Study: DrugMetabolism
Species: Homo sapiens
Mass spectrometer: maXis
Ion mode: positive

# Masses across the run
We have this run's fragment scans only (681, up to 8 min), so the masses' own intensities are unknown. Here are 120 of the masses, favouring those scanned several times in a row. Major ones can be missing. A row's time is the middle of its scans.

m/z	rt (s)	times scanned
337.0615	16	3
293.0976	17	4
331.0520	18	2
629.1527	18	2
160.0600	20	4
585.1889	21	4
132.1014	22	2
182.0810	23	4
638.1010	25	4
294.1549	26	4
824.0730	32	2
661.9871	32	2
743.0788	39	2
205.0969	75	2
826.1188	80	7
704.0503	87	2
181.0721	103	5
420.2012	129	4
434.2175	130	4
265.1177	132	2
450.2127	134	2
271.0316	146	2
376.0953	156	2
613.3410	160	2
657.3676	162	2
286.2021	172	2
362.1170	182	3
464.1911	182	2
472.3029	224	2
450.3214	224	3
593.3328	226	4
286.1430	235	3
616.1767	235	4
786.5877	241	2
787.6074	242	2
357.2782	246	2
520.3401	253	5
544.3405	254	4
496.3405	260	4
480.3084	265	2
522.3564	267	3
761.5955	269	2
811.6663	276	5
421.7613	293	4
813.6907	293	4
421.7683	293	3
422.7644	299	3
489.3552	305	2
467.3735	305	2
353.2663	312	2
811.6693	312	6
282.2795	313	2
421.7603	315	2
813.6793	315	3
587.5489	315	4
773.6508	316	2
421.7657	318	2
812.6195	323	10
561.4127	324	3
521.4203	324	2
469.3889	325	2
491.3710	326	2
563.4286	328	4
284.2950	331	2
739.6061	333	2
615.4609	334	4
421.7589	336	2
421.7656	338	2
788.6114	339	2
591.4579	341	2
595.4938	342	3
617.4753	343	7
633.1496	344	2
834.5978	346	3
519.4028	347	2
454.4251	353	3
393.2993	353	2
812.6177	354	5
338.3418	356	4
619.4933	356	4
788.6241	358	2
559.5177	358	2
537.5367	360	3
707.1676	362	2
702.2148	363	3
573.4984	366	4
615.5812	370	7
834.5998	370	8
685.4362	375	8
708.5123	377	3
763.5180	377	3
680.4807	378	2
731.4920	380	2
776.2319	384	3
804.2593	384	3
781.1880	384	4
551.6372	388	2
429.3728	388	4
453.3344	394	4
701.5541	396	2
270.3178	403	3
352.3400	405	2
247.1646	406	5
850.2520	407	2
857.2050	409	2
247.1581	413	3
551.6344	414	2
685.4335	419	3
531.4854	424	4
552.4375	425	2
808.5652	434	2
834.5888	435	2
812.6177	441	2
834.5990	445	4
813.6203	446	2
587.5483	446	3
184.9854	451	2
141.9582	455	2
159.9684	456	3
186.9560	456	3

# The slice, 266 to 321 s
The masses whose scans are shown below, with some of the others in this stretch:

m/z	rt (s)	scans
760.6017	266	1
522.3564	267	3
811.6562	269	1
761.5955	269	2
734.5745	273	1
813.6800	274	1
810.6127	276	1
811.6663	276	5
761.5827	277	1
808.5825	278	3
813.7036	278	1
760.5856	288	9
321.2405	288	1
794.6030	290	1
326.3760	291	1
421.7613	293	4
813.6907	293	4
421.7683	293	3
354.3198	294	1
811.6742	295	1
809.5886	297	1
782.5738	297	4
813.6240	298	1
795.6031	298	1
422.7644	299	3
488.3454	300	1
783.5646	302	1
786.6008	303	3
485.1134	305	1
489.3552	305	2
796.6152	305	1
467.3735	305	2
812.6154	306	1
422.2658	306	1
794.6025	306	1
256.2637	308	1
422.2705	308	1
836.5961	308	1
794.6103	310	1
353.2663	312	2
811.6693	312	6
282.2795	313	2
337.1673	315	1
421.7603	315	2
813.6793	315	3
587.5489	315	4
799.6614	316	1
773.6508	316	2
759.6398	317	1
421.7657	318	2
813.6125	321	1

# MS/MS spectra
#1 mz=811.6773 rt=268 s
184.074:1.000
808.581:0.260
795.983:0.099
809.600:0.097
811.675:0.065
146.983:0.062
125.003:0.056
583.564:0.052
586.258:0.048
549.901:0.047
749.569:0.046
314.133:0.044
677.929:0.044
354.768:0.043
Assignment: Ion C47H92N2O6P+, likely [M+H]+ of C47H91N2O6P; structure open. This scan alone may not settle the call. Estimated probability 0.85.

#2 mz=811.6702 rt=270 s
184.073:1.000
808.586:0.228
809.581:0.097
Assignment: Fragments are those of a sphingomyelin. Mass fits SM 42:3;O2, C47H91N2O6P, as [M+H]+.

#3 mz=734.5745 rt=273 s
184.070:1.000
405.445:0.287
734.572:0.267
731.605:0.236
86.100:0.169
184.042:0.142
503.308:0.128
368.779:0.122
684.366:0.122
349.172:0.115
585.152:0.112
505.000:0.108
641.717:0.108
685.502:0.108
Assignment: Tentative composition C40H81NO8P+.

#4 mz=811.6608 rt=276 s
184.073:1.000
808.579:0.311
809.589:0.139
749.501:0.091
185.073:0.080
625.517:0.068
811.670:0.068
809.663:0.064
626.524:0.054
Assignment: Ion C47H92N2O6P+, likely [M+H]+ of C47H91N2O6P; structure open. Estimated probability 0.94.

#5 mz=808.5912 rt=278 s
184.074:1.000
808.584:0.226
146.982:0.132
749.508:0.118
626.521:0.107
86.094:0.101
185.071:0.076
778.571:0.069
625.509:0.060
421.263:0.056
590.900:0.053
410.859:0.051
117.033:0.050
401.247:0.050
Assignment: Ion C46H83NO8P+, likely [M+H]+ of C46H82NO8P; structure open. Estimated probability 0.74.

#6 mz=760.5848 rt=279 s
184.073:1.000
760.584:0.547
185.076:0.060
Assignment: Fragments are those of a phosphatidylcholine. Mass fits PC 34:1, C42H82NO8P, as [M+H]+.

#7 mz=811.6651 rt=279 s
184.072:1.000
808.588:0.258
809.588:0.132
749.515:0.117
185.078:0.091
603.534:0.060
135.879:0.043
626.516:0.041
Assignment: Ion C47H92N2O6P+, likely [M+H]+ of C47H91N2O6P; structure open. Estimated probability 0.94.

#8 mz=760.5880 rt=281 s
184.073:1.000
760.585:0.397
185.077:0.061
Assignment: PC 34:1, C42H82NO8P, [M+H]+; phosphatidylcholine by its class-specific fragments.

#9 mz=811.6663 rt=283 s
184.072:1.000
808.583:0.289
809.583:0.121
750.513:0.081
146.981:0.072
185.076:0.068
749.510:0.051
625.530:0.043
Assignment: Ion C47H92N2O6P+, likely [M+H]+ of C47H91N2O6P; structure open. Estimated probability 0.95. Likely class: Sphingolipids.

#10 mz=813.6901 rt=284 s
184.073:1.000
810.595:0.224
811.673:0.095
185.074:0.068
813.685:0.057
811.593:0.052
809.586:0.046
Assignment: Tentative composition C47H94N2O6P+. Estimated probability 0.58.

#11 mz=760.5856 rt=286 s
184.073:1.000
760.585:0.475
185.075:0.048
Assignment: Level 3: PC 34:1 | C42H82NO8P | [M+H]+. Sum composition; the individual chains are not resolved.

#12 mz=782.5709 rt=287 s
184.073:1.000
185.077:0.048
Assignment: Tentative composition C42H82NNaO8P+. This ion alone may not settle the call. Estimated probability 0.86.

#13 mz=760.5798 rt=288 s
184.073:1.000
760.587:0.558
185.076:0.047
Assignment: Ion C42H83NO8P+, likely [M+H]+ of C42H82NO8P; structure open. Estimated probability 0.96. Likely class: Glycerophospholipids.

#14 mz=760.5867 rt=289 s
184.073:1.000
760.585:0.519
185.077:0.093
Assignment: Ion C42H83NO8P+, likely [M+H]+ of C42H82NO8P; structure open. Estimated probability 0.96.

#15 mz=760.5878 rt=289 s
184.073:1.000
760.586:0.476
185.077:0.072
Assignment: Ion C42H83NO8P+, likely [M+H]+ of C42H82NO8P; structure open. Estimated probability 0.98. Likely class: Glycerophospholipids.

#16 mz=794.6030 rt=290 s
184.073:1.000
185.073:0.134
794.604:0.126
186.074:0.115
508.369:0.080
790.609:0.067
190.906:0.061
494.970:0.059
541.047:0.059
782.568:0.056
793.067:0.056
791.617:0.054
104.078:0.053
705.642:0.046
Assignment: Level 3: PC O-38:5 | C46H84NO7P | [M+H]+.

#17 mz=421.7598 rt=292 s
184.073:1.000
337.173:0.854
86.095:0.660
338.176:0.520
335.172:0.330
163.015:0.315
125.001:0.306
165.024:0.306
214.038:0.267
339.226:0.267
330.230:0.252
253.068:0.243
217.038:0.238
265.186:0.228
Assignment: Small ions: 86.095 C5H12N+.

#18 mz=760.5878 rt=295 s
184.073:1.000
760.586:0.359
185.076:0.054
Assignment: phosphatidylcholine; PC 34:1; C42H82NO8P; [M+H]+.

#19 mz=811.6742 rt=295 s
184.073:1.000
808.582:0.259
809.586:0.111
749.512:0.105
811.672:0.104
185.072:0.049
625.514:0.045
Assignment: Ion C47H92N2O6P+, likely [M+H]+ of C47H91N2O6P; structure open. Estimated probability 0.97.

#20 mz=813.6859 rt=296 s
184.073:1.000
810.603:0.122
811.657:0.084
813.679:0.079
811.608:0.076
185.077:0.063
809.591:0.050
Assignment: [M+H]+ of SM 42:2;O2, C47H93N2O6P (rule-based lipid annotation).

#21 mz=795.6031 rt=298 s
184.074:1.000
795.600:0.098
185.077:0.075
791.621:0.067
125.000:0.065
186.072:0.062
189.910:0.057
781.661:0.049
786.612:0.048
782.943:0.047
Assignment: A weak lead: SM 40:5;O3, C45H83N2O7P, [M+H]+. Estimated probability 0.58.

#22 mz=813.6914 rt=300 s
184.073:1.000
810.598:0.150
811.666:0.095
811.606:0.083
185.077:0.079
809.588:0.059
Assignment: Ion C47H94N2O6P+, likely [M+H]+ of C47H93N2O6P; structure open. Estimated probability 0.94.

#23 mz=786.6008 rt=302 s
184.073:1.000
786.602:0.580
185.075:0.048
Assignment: Composition C44H85NO8P+; not identified further. Estimated probability 1.00.

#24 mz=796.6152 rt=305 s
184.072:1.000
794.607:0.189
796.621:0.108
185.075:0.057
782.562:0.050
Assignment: A weak lead: PC O-38:5, C46H84NO7P, [M+H]+. The selected precursor is its M+2 isotope peak. Estimated probability 0.54.

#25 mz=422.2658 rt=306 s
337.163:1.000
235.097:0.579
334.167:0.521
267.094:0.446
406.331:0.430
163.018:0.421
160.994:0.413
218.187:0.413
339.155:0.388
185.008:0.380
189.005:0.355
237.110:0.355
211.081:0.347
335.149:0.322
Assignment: Ranked ion formulas (unconfirmed): C20H41NO6P+, score 0.15.

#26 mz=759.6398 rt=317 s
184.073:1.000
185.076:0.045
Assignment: [M+H]+ of SM 38:1;O2, C43H87N2O6P. This scan alone may not settle the call. Estimated probability 0.91.

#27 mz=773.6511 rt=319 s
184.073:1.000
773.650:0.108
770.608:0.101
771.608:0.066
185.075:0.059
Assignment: [M+H]+ of SM 39:1;O2, C44H89N2O6P (rule-based lipid annotation).

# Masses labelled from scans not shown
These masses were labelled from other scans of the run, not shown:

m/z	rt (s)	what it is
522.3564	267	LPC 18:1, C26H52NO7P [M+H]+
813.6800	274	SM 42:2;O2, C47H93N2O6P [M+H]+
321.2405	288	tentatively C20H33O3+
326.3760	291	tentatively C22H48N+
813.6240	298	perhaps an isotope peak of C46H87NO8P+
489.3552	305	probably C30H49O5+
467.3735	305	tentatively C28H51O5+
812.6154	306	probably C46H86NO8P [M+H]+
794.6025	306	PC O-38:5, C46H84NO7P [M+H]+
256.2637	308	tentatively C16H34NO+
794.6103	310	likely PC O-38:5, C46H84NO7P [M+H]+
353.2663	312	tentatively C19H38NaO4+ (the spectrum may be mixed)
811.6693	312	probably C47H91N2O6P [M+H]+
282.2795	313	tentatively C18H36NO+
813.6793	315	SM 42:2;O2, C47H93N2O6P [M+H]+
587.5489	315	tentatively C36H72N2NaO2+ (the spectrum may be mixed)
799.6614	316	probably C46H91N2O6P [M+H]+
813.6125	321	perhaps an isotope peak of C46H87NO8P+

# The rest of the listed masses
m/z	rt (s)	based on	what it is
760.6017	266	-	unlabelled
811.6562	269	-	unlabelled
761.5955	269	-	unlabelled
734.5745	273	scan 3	tentatively C40H81NO8P+
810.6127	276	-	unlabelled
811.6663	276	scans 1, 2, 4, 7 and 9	SM 42:3;O2, C47H91N2O6P [M+H]+
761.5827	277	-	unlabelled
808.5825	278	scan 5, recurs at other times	probably C46H82NO8P [M+H]+ (perhaps background, or a peak's tail)
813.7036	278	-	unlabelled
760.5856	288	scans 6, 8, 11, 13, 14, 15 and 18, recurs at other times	PC 34:1, C42H82NO8P [M+H]+ (perhaps background, or a peak's tail)
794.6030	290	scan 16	PC O-38:5, C46H84NO7P [M+H]+
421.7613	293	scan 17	unlabelled
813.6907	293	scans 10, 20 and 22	SM 42:2;O2, C47H93N2O6P [M+H]+
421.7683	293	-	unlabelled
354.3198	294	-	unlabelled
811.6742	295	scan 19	probably C47H91N2O6P [M+H]+
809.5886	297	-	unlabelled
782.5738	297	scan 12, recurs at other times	tentatively C42H82NNaO8P+ (perhaps background, or a peak's tail)
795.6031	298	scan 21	tentatively SM 40:5;O3, C45H83N2O7P [M+H]+
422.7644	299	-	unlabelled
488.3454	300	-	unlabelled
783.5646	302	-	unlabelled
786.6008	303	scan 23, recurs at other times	C44H85NO8P+ (perhaps background, or a peak's tail)
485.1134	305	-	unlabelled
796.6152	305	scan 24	perhaps an isotope peak of C46H85NO7P+
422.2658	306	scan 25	unlabelled
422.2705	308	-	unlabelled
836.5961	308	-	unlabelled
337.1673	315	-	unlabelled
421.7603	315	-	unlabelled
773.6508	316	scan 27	SM 39:1;O2, C44H89N2O6P [M+H]+
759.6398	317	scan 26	likely SM 38:1;O2, C43H87N2O6P [M+H]+
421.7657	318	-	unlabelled